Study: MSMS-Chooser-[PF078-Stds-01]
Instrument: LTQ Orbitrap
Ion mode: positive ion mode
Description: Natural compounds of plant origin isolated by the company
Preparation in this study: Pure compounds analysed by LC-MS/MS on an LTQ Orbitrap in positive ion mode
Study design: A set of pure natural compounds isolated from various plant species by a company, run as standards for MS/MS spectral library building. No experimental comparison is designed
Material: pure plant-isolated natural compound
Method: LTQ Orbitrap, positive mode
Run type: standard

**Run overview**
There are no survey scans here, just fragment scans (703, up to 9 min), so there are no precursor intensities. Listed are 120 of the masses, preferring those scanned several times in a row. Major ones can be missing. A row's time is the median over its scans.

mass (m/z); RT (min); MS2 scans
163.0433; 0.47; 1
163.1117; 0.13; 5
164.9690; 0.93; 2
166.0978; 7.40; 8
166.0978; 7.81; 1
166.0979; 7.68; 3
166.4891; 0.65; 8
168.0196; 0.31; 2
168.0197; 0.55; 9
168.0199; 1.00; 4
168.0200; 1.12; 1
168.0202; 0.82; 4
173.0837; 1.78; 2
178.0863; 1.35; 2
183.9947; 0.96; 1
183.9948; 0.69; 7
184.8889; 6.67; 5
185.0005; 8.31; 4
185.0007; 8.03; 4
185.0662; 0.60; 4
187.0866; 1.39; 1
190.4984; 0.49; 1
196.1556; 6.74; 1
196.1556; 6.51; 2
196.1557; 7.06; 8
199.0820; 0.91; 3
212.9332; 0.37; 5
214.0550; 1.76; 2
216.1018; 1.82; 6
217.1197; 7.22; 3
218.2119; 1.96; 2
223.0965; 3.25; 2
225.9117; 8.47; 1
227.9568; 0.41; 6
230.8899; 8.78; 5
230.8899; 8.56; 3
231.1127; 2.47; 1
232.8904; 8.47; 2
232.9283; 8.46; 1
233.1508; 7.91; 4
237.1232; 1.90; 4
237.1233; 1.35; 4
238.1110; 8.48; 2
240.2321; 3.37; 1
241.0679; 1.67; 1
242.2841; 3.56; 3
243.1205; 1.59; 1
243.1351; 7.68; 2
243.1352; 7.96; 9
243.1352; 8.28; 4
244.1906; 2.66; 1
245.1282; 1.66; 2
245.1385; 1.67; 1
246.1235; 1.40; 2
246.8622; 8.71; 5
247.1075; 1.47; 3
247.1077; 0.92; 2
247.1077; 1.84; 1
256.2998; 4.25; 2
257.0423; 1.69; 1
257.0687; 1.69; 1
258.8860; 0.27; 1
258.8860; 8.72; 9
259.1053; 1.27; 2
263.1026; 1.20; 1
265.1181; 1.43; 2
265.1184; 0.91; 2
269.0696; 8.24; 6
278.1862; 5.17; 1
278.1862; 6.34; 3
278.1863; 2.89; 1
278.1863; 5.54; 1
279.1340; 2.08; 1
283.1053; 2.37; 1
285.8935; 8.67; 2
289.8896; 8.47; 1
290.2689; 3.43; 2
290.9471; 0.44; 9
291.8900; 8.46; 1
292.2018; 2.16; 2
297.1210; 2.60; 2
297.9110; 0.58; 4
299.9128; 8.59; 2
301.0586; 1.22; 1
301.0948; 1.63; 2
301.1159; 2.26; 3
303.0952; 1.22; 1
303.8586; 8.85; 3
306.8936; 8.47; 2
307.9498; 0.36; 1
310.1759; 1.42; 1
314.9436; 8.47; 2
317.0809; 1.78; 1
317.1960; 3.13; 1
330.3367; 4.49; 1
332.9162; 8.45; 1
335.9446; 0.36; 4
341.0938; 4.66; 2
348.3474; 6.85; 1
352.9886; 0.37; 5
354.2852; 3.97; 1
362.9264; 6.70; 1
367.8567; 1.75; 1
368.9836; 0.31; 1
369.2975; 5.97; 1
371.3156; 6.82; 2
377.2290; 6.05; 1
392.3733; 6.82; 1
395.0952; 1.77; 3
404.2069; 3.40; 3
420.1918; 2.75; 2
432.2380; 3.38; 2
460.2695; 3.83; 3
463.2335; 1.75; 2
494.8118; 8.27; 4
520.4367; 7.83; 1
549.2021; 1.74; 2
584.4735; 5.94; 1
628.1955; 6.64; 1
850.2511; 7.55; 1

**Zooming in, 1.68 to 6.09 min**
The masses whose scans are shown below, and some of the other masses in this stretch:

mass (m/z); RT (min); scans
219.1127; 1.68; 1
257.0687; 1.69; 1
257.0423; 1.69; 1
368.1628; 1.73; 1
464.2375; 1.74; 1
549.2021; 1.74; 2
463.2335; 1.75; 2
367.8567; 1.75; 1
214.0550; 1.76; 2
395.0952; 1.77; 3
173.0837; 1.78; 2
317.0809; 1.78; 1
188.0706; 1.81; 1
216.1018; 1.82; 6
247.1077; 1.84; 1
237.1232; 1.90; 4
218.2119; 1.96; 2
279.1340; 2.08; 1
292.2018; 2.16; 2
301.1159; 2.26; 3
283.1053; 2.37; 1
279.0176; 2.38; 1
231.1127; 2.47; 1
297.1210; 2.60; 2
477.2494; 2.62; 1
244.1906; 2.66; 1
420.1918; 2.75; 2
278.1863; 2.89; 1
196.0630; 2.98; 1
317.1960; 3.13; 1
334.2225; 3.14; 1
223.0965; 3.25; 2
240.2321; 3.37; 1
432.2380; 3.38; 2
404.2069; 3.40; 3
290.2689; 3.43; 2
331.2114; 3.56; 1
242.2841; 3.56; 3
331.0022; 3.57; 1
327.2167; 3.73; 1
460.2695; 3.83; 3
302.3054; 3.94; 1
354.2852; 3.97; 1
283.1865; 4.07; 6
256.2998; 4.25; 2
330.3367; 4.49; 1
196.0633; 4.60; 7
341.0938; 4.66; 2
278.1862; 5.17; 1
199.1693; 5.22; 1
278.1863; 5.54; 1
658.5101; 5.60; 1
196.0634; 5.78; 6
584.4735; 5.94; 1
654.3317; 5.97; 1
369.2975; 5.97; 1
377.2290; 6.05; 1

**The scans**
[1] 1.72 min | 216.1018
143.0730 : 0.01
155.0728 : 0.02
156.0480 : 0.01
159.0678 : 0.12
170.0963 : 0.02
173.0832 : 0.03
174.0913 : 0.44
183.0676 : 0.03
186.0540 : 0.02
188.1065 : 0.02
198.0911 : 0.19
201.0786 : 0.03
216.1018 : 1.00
C13H14NO2+; most likely C13H13NO2 as [M+H]+. No structure assigned. Estimated probability 0.98.
Peaks: 159.0678 C10H9NO+• | 170.0963 C12H12N+ (loss of CH2O2) | 174.0913 C11H12NO+ (loss of C2H2O) | 188.1065 C12H14NO+ (loss of CO) | 198.0911 C13H12NO+ (loss of H2O) | 216.1018 C13H14NO2+ (precursor)

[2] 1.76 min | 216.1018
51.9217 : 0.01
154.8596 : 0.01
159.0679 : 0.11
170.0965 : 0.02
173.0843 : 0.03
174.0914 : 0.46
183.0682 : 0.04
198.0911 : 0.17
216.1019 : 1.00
C13H14NO2+; most likely C13H13NO2 as [M+H]+. No structure assigned. Estimated probability 0.98.
Peaks: 159.0679 C10H9NO+• | 174.0914 C11H12NO+ (loss of C2H2O) | 198.0911 C13H12NO+ (loss of H2O) | 216.1019 C13H14NO2+ (precursor)

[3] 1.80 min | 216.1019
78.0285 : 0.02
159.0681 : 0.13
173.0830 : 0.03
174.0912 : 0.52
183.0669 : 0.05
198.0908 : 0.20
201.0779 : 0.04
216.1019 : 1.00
C13H14NO2+; most likely C13H13NO2 as [M+H]+. No structure assigned. Estimated probability 0.98.
Peaks: 159.0681 C10H9NO+• | 174.0912 C11H12NO+ (loss of C2H2O) | 198.0908 C13H12NO+ (loss of H2O) | 216.1019 C13H14NO2+ (precursor)

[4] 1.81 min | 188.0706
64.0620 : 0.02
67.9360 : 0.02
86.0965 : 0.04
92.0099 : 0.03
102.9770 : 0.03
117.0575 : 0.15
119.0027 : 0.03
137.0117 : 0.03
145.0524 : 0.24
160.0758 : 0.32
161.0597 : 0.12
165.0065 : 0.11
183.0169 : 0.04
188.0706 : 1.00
The ion is C11H10NO2+. Possibly formed in the source. Estimated probability 0.96.
Peaks: 117.0575 C8H7N+• | 145.0524 C9H7NO+• | 160.0758 C10H10NO+ (loss of CO) | 161.0597 C10H9O2+ (loss of HCN) | 188.0706 C11H10NO2+ (precursor)

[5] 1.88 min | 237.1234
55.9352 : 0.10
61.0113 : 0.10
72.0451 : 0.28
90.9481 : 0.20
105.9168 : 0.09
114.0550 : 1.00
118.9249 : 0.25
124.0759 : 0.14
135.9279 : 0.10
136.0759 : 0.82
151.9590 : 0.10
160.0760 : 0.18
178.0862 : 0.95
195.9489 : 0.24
C12H17N2O3+; most likely C12H16N2O3 as [M+H]+. No structure assigned. Estimated probability 0.99. Likely class: Organooxygen compounds.
Peaks: 72.0451 C3H6NO+ | 114.0550 C5H8NO2+ | 124.0759 C7H10NO+ | 136.0759 C8H10NO+ | 160.0760 C10H10NO+ (loss of C2H7NO2) | 178.0862 C10H12NO2+ (loss of C2H5NO)
Structure candidates for C12H16N2O3 [M+H]+, most likely first: N1-Acetyl-5-methoxykynuramine, COc1ccc(N)c(C(=O)CCNC(C)=O)c1 (0.38) | something else (0.62)

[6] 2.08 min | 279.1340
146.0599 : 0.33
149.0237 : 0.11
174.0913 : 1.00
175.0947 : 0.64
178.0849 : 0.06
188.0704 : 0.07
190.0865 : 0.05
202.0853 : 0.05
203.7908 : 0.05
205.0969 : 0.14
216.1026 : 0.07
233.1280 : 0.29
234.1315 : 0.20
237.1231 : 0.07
C14H19N2O4+; most likely C14H18N2O4 as [M+H]+. No structure assigned. Estimated probability 0.73.
Peaks: 146.0599 C9H8NO+ | 149.0237 C8H5O3+ | 174.0913 C11H12NO+ | 188.0704 C11H10NO2+ (loss of C3H9NO2) | 190.0865 C11H12NO2+ (loss of C3H7NO2) | 202.0853 C12H12NO2+ (loss of C2H7NO2) | 205.0969 C11H13N2O2+ (loss of C3H6O2) | 216.1026 C13H14NO2+ (loss of CH5NO2) | 233.1280 C13H17N2O2+ (loss of CH2O2) | 237.1231 C12H17N2O3+ (loss of C2H2O)

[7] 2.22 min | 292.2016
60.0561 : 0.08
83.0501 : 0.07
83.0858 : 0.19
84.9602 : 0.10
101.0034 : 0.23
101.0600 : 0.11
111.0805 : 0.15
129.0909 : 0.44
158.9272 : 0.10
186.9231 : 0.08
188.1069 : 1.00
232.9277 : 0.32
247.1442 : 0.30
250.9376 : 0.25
C16H26N3O2+; most likely C16H25N3O2 as [M+H]+. No structure assigned. A better scan would help confirm this. Estimated probability 0.71.
Peaks: 83.0501 C5H7O+ | 83.0858 C6H11+ | 101.0600 C5H9O2+ | 111.0805 C7H11O+ | 129.0909 C7H13O2+ | 188.1069 C12H14NO+ | 247.1442 C14H19N2O2+ (loss of C2H7N)

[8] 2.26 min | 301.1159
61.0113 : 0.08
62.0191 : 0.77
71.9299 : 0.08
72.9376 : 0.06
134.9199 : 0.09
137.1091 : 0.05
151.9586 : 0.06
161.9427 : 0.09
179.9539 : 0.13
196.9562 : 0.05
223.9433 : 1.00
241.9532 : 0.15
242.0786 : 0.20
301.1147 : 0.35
Likely iron adduct ion: FeC11H25N4S+. Estimated probability 0.58.

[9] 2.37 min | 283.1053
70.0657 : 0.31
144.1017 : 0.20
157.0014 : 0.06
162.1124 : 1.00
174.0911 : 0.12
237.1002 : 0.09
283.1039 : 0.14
Fragments with one fitting formula: 70.0657 C4H8N+. Commonly read as 70.0657 (proline immonium), though other structures fit. Formula candidates: C14H16N2NaO3+, score 0.09. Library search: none.

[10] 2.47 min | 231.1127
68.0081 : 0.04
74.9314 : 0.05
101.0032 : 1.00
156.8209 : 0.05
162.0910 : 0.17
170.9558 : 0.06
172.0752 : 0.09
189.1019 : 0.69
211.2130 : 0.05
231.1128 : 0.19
Best ion formula, uncertain: C13H15N2O2+. This spectrum alone may not be enough to confirm it.

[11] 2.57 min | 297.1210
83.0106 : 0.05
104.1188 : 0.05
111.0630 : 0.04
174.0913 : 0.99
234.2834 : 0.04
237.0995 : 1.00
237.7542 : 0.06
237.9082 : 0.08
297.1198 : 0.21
The ion is C15H18N2NaO3+. Estimated probability 0.95.
Peaks: 83.0106 C2H4NaO2+ | 174.0913 C11H12NO+ | 237.0995 C13H14N2NaO+ (loss of C2H4O2) | 297.1198 C15H18N2NaO3+ (precursor)

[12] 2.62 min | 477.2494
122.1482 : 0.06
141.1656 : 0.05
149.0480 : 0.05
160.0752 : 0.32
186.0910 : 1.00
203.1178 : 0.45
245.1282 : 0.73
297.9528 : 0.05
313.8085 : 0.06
Best ion formula, uncertain: C27H33N4O4+. Estimated probability 0.71. Likely class: Indoles and derivatives.
Peaks: 160.0752 C10H10NO+ | 186.0910 C12H12NO+ | 203.1178 C12H15N2O+ | 245.1282 C14H17N2O2+

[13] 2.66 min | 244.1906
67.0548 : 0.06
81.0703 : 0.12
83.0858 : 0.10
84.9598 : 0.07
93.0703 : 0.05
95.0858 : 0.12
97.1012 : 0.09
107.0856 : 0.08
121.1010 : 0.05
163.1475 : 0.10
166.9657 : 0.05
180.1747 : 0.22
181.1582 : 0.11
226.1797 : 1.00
C13H26NO3+; most likely C13H25NO3 as [M+H]+. No structure assigned. Estimated probability 0.95. Likely class: Fatty Acyls.
Peaks: 67.0548 C5H7+ | 81.0703 C6H9+ | 83.0858 C6H11+ | 93.0703 C7H9+ | 95.0858 C7H11+ | 97.1012 C7H13+ | 107.0856 C8H11+ | 121.1010 C9H13+ | 163.1475 C12H19+ | 180.1747 C12H22N+ (loss of CH2O2 + H2O) | 181.1582 C12H21O+ (loss of CH5NO2) | 226.1797 C13H24NO2+ (loss of H2O)
Structure candidates for C13H25NO3 [M+H]+, most likely first: 13-amino-13-oxotridecanoic acid, NC(=O)CCCCCCCCCCCC(=O)O (in silico) (0.21) | something else (0.79)

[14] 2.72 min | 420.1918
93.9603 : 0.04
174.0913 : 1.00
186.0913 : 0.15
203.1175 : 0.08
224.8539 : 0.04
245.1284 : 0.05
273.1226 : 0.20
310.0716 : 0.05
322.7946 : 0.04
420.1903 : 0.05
C24H26N3O4+; most likely C24H25N3O4 as [M+H]+. No structure assigned. Estimated probability 0.96.
Peaks: 174.0913 C11H12NO+ | 186.0913 C12H12NO+ | 203.1175 C12H15N2O+ | 245.1284 C14H17N2O2+ | 273.1226 C15H17N2O3+ | 420.1903 C24H26N3O4+ (precursor)

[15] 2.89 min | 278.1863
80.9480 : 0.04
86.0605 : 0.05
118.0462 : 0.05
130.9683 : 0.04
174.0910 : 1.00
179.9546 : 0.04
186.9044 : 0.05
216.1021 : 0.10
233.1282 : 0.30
Precursor loses C2H7N to 233.1282. Formula candidates: C15H24N3O2+, score 0.40. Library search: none.

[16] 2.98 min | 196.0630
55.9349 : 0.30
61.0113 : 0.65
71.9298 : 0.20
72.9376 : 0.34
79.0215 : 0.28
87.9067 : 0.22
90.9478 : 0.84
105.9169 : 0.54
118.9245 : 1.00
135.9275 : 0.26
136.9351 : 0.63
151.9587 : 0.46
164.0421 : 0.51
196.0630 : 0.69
Best ion formula, uncertain: C6H14NO4S+. This spectrum alone may not be enough to confirm it. Much of the strong signal is not assigned to this ion.

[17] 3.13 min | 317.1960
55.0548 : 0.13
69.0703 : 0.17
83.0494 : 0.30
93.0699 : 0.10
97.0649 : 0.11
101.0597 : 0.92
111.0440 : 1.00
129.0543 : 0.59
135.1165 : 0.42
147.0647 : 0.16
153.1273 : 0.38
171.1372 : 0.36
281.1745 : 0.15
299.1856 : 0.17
C16H29O6+; most likely C16H28O6 as [M+H]+. No structure assigned. Estimated probability 0.97.
Peaks: 55.0548 C4H7+ | 69.0703 C5H9+ | 83.0494 C5H7O+ | 93.0699 C7H9+ | 97.0649 C6H9O+ | 101.0597 C5H9O2+ | 111.0440 C6H7O2+ | 129.0543 C6H9O3+ | 135.1165 C10H15+ | 147.0647 C6H11O4+ | 153.1273 C10H17O+ | 171.1372 C10H19O2+ | 281.1745 C16H25O4+ (loss of 2 H2O) | 299.1856 C16H27O5+ (loss of H2O)

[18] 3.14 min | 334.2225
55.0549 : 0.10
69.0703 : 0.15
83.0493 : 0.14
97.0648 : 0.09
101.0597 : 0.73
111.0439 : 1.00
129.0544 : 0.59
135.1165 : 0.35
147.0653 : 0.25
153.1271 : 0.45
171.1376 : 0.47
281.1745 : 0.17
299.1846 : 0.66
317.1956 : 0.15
Appears at about the same time as scan 17, and the two masses fit one molecule, C16H28O6, as [M+H]+ there and [M+NH4]+ here. So this ion is probably C16H32NO6+.
Peaks: 55.0549 C4H7+ | 69.0703 C5H9+ | 83.0493 C5H7O+ | 97.0648 C6H9O+ | 101.0597 C5H9O2+ | 111.0439 C6H7O2+ | 129.0544 C6H9O3+ | 135.1165 C10H15+ | 147.0653 C6H11O4+ | 153.1271 C10H17O+ | 171.1376 C10H19O2+ | 281.1745 C16H25O4+ (loss of 2 H2O + NH3) | 299.1846 C16H27O5+ (loss of H2O + NH3) | 317.1956 C16H29O6+ (loss of NH3)
Structure candidates for C16H28O6 [M+NH4]+, most likely first: O=C(O)CCCCCCCCCOC(=O)CCCCC(=O)O (in silico) (0.17) | something else (0.83)

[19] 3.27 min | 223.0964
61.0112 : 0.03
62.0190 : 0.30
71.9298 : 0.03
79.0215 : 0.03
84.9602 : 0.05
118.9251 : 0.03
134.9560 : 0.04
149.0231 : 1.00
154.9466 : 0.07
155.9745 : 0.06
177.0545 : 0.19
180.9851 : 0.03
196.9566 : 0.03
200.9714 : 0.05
Likely Diethyl phthalate, CCOC(=O)c1ccccc1C(=O)OCC (C12H14O4, [M+H]+). Estimated probability 0.88. Likely class: Benzene and substituted derivatives.
Peaks: 149.0231 C8H5O3+ (loss of C4H10O) | 177.0545 C10H9O3+ (loss of C2H6O)
Structure candidates for C12H14O4 [M+H]+, most likely first: Diethyl phthalate, CCOC(=O)c1ccccc1C(=O)OCC (0.88) | 3,3-diethoxy-2-benzofuran-1-one, CCOC1(OCC)OC(=O)c2ccccc21 (0.05) | something else (0.07)

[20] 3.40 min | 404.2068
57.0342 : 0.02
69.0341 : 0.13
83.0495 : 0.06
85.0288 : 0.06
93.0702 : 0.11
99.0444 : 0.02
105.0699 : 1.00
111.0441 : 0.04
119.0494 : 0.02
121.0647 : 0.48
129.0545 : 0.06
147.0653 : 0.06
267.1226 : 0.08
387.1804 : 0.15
C22H30NO6+; most likely C22H26O6 as [M+NH4]+. No structure assigned. Estimated probability 0.97.
Peaks: 69.0341 C4H5O+ | 83.0495 C5H7O+ | 85.0288 C4H5O2+ | 93.0702 C7H9+ | 105.0699 C8H9+ | 121.0647 C8H9O+ | 129.0545 C6H9O3+ | 147.0653 C6H11O4+ | 267.1226 C14H19O5+ | 387.1804 C22H27O6+ (loss of NH3)
Structure candidates for C22H26O6 [M+NH4]+, most likely first: Cc1ccc(C2OC3COC(c4ccc(C)cc4)OC3C(C(O)CO)O2)cc1 (0.47) | Cc1ccc(C2OCC(C(O)C(O)C3COC(c4ccc(C)cc4)O3)O2)cc1 (0.09) | Cc1ccccc1C1OC2COC(c3ccccc3C)OC2C(C(O)CO)O1 (0.04) | Cc1ccc(C2OCC(C3OC(c4ccc(C)cc4)OC3C(O)CO)O2)cc1 (0.03) | something else (0.37)

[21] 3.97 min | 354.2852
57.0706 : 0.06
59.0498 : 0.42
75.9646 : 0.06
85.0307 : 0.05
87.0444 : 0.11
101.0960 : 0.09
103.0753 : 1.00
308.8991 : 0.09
C17H40NO6+; most likely C17H36O6 as [M+NH4]+. No structure assigned. Estimated probability 0.93. Likely class: Organooxygen compounds.
Peaks: 57.0706 C4H9+ | 59.0498 C3H7O+ | 87.0444 C4H7O2+ | 101.0960 C6H13O+ | 103.0753 C5H11O2+
Structure candidates for C17H36O6 [M+NH4]+, most likely first: CCCCOCCOCCOCOCCOCCOCCCC (0.42) | something else (0.58)

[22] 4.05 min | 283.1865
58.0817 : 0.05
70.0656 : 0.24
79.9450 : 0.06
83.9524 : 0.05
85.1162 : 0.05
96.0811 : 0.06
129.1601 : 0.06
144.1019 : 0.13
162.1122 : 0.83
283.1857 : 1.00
Likely Bis-tris propane, OCC(CO)(CO)NCCCNC(CO)(CO)CO (C11H26N2O6, [M+H]+). Estimated probability 0.71. Likely class: Organonitrogen compounds.
Peaks: 70.0656 C4H8N+ | 96.0811 C6H10N+ | 144.1019 C7H14NO2+ | 162.1122 C7H16NO3+ (*CCCNC(CO)(CO)CO) | 283.1857 C11H27N2O6+ (precursor)
Structure candidates for C11H26N2O6 [M+H]+, most likely first: Bis-tris propane, OCC(CO)(CO)NCCCNC(CO)(CO)CO (0.71) | something else (0.29)

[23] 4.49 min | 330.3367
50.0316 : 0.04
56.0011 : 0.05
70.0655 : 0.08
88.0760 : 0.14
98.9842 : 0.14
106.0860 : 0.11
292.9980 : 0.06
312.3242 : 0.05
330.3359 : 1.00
The ion is C20H44NO2+. Estimated probability 1.00.
Peaks: 312.3242 C20H42NO+ (loss of H2O) | 330.3359 C20H44NO2+ (precursor)

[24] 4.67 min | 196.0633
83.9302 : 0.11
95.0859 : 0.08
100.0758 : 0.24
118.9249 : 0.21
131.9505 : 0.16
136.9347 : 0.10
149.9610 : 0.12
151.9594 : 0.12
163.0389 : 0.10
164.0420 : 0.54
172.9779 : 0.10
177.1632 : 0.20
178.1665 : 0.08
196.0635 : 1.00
Best ion formula, uncertain: C6H14NO4S+. A better scan would help confirm this. Much of the strong signal is not assigned to this ion.

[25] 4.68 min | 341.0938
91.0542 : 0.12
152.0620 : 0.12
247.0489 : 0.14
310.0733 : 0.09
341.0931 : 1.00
Best ion formula, uncertain: C19H18O4P+. Estimated probability 0.79.
Peaks: 91.0542 C7H7+ | 152.0620 C12H8+• | 310.0733 C18H15O3P+• | 341.0931 C19H18O4P+ (precursor)

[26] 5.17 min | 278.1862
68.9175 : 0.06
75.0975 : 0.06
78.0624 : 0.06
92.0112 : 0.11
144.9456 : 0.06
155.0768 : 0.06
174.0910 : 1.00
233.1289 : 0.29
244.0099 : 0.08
Best ion formula, uncertain: C15H24N3O2+. Estimated probability 0.73.
Peaks: 174.0910 C11H12NO+ | 233.1289 C13H17N2O2+ (loss of C2H7N)

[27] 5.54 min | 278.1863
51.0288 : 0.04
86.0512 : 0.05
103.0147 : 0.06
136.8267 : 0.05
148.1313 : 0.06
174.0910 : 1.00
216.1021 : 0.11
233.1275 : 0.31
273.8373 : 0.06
Precursor loses C2H7N to 233.1275. Formula candidates: C15H24N3O2+, score 0.24. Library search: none.

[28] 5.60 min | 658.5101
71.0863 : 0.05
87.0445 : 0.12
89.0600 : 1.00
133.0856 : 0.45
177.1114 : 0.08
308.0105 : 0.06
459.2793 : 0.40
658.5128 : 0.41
C33H72NO11+; most likely C33H68O11 as [M+NH4]+. No structure assigned. Estimated probability 0.78. Likely class: Organooxygen compounds.
Peaks: 71.0863 C5H11+ | 87.0445 C4H7O2+ | 89.0600 C4H9O2+ | 133.0856 C6H13O3+ | 177.1114 C8H17O4+ | 459.2793 C20H43O11+ | 658.5128 C33H72NO11+ (precursor)
Structure candidates for C33H68O11 [M+NH4]+, most likely first: C13-Alcohol-10-ethoxylate, CCCCCCCCCCCCCOCCOCCOCCOCCOCCOCCOCCOCCOCCOCCO (0.23) | CCCCCCCCCCCC(C)OCCOCCOCCOCCOCCOCCOCCOCCOCCOCCO (0.20) | CC(C)CCCCCCCCCCOCCOCCOCCOCCOCCOCCOCCOCCOCCOCCO (0.05) | something else (0.52)

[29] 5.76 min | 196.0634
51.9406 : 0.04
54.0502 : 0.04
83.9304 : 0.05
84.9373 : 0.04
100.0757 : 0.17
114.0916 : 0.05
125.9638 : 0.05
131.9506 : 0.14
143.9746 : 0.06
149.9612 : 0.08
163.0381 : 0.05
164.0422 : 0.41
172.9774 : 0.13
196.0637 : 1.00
Best ion formula, uncertain: C6H14NO4S+.

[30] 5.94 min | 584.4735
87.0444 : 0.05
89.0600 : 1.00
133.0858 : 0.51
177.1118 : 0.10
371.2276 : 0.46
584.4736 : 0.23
Tentatively CCCCCCCCCCCCCCOCCOCCOCCOCCOCCOCCOCCOCCO or a related isomer (C30H62O9, [M+NH4]+). Estimated probability 0.60. Likely class: Organooxygen compounds.
Peaks: 87.0444 C4H7O2+ | 89.0600 C4H9O2+ | 133.0858 C6H13O3+ | 177.1118 C8H17O4+ | 371.2276 C16H35O9+ | 584.4736 C30H66NO9+ (precursor)

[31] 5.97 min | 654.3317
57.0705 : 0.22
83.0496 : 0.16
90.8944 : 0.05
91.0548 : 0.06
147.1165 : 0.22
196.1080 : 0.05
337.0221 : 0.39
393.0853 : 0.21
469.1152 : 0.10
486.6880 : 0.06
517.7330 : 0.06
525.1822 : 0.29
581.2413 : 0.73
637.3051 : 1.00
[M+NH4]+ of C33H50O8P2; best candidate, uncertain: CC(C)(C)c1ccc(OP2(=O)OCC3(CO2)COP(=O)(Oc2ccc(C(C)(C)C)cc2C(C)(C)C)OC3)c(C(C)(C)C)c1. Estimated probability 0.65.
Peaks: 57.0705 C4H9+ | 83.0496 C5H7O+ | 91.0548 C7H7+ | 147.1165 C11H15+ | 393.0853 C15H23O8P2+ | 469.1152 C21H27O8P2+ | 525.1822 C25H35O8P2+ | 581.2413 C29H43O8P2+ (loss of C4H11N) | 637.3051 C33H51O8P2+ (loss of NH3)
Structure candidates for C33H50O8P2 [M+NH4]+, most likely first: CC(C)(C)c1ccc(OP2(=O)OCC3(CO2)COP(=O)(Oc2ccc(C(C)(C)C)cc2C(C)(C)C)OC3)c(C(C)(C)C)c1 (0.65) | something else (0.35)

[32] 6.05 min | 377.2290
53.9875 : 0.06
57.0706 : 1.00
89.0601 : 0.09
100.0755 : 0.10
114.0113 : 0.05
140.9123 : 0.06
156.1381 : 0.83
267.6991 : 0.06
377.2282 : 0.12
Fragments with one fitting formula: 89.0601 C4H9O2+, 57.0706 C4H9+. Formula candidates: C17H33N2O7+, score 0.35. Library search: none.

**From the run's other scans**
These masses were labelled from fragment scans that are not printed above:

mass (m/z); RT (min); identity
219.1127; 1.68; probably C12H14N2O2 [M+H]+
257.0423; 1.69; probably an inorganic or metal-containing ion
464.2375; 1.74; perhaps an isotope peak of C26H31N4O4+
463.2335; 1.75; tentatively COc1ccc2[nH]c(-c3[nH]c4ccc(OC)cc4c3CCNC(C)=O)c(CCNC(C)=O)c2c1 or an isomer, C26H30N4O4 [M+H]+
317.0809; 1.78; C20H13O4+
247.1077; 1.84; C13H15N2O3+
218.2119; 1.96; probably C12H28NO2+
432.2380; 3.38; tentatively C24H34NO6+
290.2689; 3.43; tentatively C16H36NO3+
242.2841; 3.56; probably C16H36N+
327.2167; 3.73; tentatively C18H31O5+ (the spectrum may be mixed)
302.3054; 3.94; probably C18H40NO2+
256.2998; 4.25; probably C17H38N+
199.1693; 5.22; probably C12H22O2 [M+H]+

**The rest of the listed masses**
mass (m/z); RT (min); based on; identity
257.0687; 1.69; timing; probably [M+K]+ of the molecule that gives 219.1127 (C12H14N2O2)
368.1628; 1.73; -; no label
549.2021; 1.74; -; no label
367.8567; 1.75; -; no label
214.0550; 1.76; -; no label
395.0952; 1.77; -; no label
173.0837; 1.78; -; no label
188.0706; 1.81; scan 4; C11H10NO2+
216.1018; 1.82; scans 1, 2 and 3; probably C13H13NO2 [M+H]+
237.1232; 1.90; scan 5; probably C12H16N2O3 [M+H]+
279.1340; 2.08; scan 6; probably C14H18N2O4 [M+H]+
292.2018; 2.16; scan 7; probably C16H25N3O2 [M+H]+
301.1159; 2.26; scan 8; probably an iron adduct ion
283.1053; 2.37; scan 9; no label
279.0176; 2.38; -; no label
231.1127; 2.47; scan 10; tentatively C13H15N2O2+
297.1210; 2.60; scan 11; C15H18N2NaO3+
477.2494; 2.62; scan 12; tentatively C27H33N4O4+
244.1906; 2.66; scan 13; probably C13H25NO3 [M+H]+
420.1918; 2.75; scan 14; probably C24H25N3O4 [M+H]+
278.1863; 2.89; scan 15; no label
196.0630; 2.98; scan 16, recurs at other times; tentatively C6H14NO4S+ (the spectrum may be mixed) (perhaps background, or a peak's tail)
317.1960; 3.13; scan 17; probably C16H28O6 [M+H]+
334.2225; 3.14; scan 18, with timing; probably [M+NH4]+ of the molecule that gives 317.1960 (C16H28O6)
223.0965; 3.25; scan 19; likely Diethyl phthalate, C12H14O4 [M+H]+, usually a lab contaminant
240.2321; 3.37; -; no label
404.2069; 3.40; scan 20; probably C22H26O6 [M+NH4]+
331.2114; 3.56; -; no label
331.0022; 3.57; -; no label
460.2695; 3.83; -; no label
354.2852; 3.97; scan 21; probably C17H36O6 [M+NH4]+
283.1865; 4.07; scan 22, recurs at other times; likely Bis-tris propane, C11H26N2O6 [M+H]+, usually a lab contaminant (perhaps background, or a peak's tail)
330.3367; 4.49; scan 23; C20H44NO2+
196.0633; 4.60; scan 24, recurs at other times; tentatively C6H14NO4S+ (the spectrum may be mixed) (perhaps background, or a peak's tail)
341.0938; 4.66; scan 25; tentatively C19H18O4P+
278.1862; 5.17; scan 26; tentatively C15H24N3O2+
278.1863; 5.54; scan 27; no label
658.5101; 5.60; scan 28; probably C33H68O11 [M+NH4]+
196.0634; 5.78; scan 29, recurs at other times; tentatively C6H14NO4S+ (perhaps background, or a peak's tail)
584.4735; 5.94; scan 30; tentatively CCCCCCCCCCCCCCOCCOCCOCCOCCOCCOCCOCCOCCO or an isomer, C30H62O9 [M+NH4]+, usually a lab contaminant
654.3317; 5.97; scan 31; tentatively CC(C)(C)c1ccc(OP2(=O)OCC3(CO2)COP(=O)(Oc2ccc(C(C)(C)C)cc2C(C)(C)C)OC3)c(C(C)(C)C)c1, C33H50O8P2 [M+NH4]+, usually a lab contaminant
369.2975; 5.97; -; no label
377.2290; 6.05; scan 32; no label

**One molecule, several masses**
- At 1.68 min, 2 masses probably come from one molecule, C12H14N2O2: 219.1127 [M+H]+ and 257.0687 [M+K]+.
- At 3.13 min, 2 masses probably come from one molecule, C16H28O6: 317.1960 [M+H]+ and 334.2225 [M+NH4]+.